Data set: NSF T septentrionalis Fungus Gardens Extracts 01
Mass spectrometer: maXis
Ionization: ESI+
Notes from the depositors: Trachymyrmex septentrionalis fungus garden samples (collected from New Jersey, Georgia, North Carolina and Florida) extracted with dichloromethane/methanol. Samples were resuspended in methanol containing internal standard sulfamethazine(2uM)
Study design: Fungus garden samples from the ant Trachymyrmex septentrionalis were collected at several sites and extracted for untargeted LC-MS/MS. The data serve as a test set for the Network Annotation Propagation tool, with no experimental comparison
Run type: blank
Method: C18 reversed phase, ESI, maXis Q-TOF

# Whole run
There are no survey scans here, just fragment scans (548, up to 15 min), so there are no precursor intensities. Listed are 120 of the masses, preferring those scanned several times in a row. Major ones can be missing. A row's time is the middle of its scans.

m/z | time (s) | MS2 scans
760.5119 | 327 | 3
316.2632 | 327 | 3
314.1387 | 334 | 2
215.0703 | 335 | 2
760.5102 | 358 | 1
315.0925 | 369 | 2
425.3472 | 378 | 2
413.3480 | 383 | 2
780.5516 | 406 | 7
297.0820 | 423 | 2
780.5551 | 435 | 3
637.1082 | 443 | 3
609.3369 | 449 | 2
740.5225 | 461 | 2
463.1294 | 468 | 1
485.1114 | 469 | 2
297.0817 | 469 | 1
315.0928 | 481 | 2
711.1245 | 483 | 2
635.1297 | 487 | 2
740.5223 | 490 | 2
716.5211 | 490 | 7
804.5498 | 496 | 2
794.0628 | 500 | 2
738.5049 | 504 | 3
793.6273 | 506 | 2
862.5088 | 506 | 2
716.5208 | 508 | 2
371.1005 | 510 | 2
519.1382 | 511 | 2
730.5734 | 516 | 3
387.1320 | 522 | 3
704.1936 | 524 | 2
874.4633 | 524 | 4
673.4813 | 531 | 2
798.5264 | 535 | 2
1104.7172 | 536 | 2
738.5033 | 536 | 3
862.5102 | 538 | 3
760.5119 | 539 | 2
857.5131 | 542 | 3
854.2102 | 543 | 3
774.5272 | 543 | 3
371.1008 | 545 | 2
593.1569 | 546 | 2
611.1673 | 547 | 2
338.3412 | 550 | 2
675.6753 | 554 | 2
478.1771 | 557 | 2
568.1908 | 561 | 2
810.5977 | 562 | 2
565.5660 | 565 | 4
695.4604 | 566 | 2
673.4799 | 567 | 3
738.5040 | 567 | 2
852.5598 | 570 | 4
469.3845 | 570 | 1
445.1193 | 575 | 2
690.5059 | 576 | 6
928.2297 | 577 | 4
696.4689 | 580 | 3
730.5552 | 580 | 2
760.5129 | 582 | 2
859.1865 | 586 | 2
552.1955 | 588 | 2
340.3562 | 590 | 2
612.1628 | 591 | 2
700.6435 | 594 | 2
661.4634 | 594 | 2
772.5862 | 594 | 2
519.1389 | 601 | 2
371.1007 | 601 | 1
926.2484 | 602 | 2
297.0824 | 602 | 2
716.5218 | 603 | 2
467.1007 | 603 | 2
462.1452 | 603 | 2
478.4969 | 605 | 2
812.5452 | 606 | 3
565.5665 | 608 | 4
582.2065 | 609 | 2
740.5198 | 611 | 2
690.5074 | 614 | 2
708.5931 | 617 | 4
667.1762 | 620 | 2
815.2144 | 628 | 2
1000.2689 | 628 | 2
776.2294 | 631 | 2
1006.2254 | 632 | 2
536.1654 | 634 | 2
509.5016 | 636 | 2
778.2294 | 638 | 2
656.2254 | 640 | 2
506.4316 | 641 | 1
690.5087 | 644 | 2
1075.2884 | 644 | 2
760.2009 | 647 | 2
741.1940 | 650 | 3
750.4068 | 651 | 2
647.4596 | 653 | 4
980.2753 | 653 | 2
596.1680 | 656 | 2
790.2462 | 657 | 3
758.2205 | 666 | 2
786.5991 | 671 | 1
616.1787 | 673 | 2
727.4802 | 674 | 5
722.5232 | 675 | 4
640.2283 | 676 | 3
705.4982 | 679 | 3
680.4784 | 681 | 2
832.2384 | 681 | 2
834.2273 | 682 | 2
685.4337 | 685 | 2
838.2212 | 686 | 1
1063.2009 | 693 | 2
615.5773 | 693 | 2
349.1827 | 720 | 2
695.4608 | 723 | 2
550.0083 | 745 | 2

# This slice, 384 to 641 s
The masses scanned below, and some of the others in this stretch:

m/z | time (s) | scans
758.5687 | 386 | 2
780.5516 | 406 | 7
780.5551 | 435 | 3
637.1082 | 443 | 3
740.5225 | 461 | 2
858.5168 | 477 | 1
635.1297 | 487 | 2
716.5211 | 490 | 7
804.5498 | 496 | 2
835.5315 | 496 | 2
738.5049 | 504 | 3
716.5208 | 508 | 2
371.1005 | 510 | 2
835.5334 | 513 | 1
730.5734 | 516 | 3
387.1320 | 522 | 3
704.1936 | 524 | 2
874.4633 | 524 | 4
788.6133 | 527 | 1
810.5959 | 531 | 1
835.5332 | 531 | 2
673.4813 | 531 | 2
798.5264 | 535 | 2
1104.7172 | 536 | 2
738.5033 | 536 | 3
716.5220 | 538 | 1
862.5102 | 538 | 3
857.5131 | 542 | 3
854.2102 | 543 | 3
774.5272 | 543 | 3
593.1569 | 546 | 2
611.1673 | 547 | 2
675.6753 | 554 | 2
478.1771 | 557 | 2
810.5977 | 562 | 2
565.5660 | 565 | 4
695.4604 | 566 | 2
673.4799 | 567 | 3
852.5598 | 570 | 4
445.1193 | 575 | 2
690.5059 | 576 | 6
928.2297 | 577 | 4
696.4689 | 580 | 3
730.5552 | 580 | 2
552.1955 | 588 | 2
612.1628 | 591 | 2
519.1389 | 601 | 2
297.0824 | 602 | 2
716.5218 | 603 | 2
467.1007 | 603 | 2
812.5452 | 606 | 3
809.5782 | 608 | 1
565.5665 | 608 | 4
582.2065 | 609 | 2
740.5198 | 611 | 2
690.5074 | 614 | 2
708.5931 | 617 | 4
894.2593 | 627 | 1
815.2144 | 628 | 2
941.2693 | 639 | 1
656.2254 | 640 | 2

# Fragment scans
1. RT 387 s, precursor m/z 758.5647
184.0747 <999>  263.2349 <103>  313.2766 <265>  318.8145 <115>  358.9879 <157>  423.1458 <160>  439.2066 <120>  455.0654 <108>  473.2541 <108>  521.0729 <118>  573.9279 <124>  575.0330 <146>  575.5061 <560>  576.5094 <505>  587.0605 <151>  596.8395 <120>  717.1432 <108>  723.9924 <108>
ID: Probably PC 34:2, C42H80NO8P, as [M+H]+. A better scan would help confirm this. Estimated probability 0.74.

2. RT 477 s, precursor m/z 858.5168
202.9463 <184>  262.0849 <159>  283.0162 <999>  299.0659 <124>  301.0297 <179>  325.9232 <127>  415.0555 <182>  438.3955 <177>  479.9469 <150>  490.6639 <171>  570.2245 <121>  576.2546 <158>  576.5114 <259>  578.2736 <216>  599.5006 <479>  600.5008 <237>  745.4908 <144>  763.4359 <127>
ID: A weak lead: PI 34:2, C43H79O13P, [M+Na]+. The selected precursor is its M+1 isotope peak. Estimated probability 0.58.

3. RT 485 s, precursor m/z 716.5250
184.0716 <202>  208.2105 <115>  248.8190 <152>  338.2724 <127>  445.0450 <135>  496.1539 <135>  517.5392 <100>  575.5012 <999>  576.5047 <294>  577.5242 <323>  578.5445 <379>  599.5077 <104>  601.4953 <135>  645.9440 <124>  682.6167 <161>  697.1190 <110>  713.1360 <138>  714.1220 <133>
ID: Best ion formula, uncertain: C39H75NO8P+.

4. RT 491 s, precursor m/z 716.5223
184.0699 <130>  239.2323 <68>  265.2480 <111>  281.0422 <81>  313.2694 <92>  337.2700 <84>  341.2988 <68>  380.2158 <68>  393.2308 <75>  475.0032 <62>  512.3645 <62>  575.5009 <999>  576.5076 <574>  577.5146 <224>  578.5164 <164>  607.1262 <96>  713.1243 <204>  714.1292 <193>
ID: Composition C39H75NO8P+; not identified further.

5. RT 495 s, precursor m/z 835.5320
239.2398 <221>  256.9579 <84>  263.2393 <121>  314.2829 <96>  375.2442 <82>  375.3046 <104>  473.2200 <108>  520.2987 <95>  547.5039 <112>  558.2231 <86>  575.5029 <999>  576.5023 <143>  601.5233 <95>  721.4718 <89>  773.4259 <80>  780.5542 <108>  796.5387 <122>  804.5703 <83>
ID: C43H80O13P+; most likely C43H79O13P as [M+H]+. No structure assigned. Estimated probability 0.80. Likely class: Glycerophospholipids.

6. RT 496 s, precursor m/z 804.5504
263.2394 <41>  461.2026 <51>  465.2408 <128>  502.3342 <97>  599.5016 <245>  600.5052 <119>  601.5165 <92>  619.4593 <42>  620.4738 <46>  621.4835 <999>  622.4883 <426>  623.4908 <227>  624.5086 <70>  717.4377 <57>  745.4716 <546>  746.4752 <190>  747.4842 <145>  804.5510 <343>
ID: A weak lead: PC 36:4, C44H80NO8P, [M+Na]+. Estimated probability 0.54.

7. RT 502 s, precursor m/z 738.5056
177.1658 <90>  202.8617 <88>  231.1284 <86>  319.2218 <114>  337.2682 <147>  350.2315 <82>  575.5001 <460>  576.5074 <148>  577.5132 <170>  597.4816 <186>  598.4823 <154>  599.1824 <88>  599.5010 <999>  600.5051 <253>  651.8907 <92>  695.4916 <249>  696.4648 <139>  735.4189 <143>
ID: A weak lead: PE 34:2, C39H74NO8P, [M+Na]+. This ion alone may not settle the call. Estimated probability 0.65.

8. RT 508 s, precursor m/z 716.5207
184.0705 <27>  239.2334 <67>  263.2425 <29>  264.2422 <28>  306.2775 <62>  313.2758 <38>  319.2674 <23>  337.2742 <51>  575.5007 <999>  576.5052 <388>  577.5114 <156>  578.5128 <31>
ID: Elutes with scan 7, and together they fit one molecule, C39H74NO8P, as [M+Na]+ there and [M+H]+ here. Lipid: PE 34:2 (C39H74NO8P, [M+H]+). Sum composition; the individual chains are not resolved.

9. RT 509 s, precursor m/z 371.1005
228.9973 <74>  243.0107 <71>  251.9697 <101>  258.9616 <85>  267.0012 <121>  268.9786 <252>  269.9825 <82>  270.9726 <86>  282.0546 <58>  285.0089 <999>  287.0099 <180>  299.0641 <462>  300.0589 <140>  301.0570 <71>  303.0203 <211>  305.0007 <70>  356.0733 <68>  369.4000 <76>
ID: Reads as siloxane background ion. Estimated probability 0.95.

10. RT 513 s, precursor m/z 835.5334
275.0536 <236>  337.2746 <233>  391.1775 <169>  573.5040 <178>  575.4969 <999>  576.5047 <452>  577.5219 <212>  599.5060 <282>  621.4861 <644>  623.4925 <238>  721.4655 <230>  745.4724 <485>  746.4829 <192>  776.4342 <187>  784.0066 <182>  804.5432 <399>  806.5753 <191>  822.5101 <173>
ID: Probably PI 34:2, C43H79O13P, as [M+H]+.

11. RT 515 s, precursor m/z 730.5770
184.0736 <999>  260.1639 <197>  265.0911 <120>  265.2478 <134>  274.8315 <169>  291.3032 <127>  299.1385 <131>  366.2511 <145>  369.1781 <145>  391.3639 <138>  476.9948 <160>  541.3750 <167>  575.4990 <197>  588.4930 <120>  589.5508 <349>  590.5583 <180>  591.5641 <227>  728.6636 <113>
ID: Best ion formula, uncertain: C41H81NO7P+. A better scan would help confirm this.

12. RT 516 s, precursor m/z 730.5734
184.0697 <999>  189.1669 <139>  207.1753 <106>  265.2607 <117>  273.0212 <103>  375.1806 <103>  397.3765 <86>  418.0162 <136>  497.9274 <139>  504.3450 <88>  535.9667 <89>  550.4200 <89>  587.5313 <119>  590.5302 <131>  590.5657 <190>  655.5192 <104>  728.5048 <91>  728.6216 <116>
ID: Peaks explained: 590.5657 C35H77NO3P+, 550.4200 C29H61NO6P+, 504.3450 C26H51NO6P+. Best ion formula, uncertain: C41H81NO7P+.

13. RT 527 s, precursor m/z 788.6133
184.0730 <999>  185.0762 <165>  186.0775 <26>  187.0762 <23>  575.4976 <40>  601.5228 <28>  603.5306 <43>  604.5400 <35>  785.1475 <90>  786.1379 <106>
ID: Lipid: PC 36:1 (C44H86NO8P, [M+H]+). Only the total of carbons and double bonds is known.

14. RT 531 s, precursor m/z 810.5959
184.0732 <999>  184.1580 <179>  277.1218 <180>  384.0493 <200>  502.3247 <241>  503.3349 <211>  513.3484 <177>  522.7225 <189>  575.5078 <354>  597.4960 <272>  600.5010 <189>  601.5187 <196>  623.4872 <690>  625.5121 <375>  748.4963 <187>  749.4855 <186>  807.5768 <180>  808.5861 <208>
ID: Appears at about the same time as scan 13, and the two masses fit one molecule, C44H86NO8P, as [M+H]+ there and [M+Na]+ here. The ion is then C44H86NNaO8P+.

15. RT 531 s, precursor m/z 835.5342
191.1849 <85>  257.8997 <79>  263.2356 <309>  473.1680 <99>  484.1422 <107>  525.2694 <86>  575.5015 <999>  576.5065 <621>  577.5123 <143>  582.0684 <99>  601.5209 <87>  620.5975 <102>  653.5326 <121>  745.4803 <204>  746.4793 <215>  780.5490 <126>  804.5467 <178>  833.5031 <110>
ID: Probably PI 34:2, C43H79O13P, as [M+H]+. Estimated probability 0.74.

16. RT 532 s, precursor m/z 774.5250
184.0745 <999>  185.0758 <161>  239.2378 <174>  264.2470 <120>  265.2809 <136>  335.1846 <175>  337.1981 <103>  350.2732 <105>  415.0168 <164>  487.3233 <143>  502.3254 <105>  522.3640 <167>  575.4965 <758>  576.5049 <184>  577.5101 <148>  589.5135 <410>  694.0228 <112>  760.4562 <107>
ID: Best ion formula, uncertain: C41H77NO10P+.

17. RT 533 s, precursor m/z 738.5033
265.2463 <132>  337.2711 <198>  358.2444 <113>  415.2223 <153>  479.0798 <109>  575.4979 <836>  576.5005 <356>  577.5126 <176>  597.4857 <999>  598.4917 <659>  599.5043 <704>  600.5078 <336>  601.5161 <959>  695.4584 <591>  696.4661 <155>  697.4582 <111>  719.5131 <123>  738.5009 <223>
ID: Neutral losses: C2H8NO4P to 597.4857. C39H74NNaO8P+; most likely C39H74NO8P as [M+Na]+. No structure assigned. Estimated probability 0.79. Likely class: Glycerophospholipids.

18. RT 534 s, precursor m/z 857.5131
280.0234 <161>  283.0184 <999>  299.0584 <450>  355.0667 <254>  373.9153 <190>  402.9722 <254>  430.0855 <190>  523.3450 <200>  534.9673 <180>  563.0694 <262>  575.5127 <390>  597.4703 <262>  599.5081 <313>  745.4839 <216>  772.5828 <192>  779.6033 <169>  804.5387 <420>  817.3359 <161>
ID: A weak lead: PI 34:2, C43H79O13P, [M+Na]+.

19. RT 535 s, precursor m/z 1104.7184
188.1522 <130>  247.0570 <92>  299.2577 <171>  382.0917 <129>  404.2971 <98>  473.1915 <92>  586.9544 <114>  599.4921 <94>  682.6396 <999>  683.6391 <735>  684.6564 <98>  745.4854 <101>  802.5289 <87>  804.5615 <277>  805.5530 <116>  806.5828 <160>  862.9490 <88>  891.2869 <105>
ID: Tentatively MIPC-D (C24), CCCCCCCCCCCCCCCCCCCCCC(O)C(O)C(=O)NC(COP(=O)(O)OC1C(O)C(O)C(O)C(O)C1OC1OC(CO)C(O)C(O)C1O)C(O)C(O)CCCCCCCCCCCCCC or a related isomer (C54H106NO19P, [M+H]+). A better scan would help confirm this. Estimated probability 0.51.
Ranked candidates for C54H106NO19P [M+H]+:
  MIPC-D (C24), CCCCCCCCCCCCCCCCCCCCCC(O)C(O)C(=O)NC(COP(=O)(O)OC1C(O)C(O)C(O)C(O)C1OC1OC(CO)C(O)C(O)C1O)C(O)C(O)CCCCCCCCCCCCCC 17%
  none of these 83%

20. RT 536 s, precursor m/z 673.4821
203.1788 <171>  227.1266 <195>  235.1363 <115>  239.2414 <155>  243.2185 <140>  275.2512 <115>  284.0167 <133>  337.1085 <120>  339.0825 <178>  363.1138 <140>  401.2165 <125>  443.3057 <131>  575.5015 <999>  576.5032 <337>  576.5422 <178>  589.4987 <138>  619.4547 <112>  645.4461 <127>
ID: C37H70O8P+; most likely C37H69O8P as [M+H]+. No structure assigned.

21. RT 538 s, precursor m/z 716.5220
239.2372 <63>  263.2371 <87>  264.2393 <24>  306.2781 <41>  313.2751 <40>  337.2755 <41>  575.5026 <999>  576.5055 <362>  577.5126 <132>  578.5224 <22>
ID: Elutes with scan 17, and together they fit one molecule, C39H74NO8P, as [M+Na]+ there and [M+H]+ here. Fragments are those of a phosphatidylethanolamine. Mass fits PE 34:2, C39H74NO8P, as [M+H]+.

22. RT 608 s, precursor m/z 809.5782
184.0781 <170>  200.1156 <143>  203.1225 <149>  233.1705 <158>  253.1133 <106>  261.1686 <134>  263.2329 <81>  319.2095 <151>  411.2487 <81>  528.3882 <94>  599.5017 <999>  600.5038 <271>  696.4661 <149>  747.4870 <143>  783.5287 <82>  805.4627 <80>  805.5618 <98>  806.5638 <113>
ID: Best ion formula, uncertain: C45H82N2O8P+.

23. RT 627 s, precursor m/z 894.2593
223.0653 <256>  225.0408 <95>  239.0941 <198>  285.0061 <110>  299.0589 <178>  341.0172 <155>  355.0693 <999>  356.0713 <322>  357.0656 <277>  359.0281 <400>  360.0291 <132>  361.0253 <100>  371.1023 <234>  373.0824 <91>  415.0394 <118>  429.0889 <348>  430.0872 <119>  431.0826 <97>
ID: Reads as siloxane background ion. Estimated probability 0.95.

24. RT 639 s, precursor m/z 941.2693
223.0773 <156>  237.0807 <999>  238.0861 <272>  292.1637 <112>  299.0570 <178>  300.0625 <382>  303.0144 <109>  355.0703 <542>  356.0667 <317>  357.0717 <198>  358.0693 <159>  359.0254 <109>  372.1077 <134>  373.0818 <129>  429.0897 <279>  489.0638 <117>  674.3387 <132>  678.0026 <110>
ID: Reads as siloxane background ion. A better scan would help confirm this. Estimated probability 0.93.

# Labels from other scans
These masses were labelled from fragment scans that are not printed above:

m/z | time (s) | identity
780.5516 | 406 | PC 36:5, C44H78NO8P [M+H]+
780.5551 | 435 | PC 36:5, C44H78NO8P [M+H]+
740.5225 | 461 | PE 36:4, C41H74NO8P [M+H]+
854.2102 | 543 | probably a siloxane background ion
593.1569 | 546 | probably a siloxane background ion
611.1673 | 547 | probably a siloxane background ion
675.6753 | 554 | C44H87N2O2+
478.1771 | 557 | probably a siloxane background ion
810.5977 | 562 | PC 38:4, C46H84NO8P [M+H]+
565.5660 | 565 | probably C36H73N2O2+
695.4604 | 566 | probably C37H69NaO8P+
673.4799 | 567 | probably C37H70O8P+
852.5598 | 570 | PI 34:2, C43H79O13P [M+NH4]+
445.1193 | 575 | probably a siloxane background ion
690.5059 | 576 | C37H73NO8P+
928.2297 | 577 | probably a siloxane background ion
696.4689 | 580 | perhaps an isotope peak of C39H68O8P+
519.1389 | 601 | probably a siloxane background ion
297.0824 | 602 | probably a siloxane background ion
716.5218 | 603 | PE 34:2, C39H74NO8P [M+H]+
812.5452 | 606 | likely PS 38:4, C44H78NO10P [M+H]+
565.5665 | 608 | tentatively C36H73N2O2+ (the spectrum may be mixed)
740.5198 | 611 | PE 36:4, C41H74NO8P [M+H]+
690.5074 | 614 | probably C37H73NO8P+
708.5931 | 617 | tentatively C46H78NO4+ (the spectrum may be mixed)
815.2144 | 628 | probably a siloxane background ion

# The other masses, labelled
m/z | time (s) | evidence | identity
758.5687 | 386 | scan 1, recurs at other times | likely PC 34:2, C42H80NO8P [M+H]+ (perhaps background, or a peak's tail)
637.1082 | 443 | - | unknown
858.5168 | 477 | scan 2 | perhaps an isotope peak of C43H79NaO13P+
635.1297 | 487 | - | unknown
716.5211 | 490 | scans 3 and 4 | tentatively C39H75NO8P+
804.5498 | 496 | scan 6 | tentatively PC 36:4, C44H80NO8P [M+Na]+
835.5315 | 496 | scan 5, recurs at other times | probably C43H79O13P [M+H]+ (perhaps background, or a peak's tail)
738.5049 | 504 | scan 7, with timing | probably [M+Na]+ of the molecule that gives 716.5208 (PE 34:2)
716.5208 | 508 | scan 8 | PE 34:2, C39H74NO8P [M+H]+
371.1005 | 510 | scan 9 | probably a siloxane background ion
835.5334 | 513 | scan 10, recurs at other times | likely PI 34:2, C43H79O13P [M+H]+ (perhaps background, or a peak's tail)
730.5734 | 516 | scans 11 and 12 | tentatively C41H81NO7P+
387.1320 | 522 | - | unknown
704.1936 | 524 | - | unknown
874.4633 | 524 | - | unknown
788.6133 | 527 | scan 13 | PC 36:1, C44H86NO8P [M+H]+
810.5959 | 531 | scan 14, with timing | probably [M+Na]+ of the molecule that gives 788.6133 (PC 36:1)
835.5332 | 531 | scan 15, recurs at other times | likely PI 34:2, C43H79O13P [M+H]+ (perhaps background, or a peak's tail)
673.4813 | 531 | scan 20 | probably C37H69O8P [M+H]+
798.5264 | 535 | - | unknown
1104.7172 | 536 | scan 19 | tentatively MIPC-D (C24) or an isomer, C54H106NO19P [M+H]+
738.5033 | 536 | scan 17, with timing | probably [M+Na]+ of the molecule that gives 716.5220 (PE 34:2)
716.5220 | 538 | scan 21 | PE 34:2, C39H74NO8P [M+H]+
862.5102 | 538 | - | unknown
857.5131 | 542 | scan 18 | tentatively PI 34:2, C43H79O13P [M+Na]+
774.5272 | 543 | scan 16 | tentatively C41H77NO10P+
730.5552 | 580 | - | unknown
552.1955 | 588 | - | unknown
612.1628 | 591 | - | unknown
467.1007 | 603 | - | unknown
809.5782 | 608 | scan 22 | tentatively C45H82N2O8P+
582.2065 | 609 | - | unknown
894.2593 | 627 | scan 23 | probably a siloxane background ion
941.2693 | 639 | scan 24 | probably a siloxane background ion
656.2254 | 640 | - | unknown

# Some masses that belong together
- At 508 s, 2 masses probably come from one molecule, PE 34:2 (C39H74NO8P): 716.5208 [M+H]+ and 738.5049 [M+Na]+.
- At 527 s, 2 masses probably come from one molecule, PC 36:1 (C44H86NO8P): 788.6133 [M+H]+ and 810.5959 [M+Na]+.
- At 538 s, 2 masses probably come from one molecule, PE 34:2 (C39H74NO8P): 716.5220 [M+H]+ and 738.5033 [M+Na]+.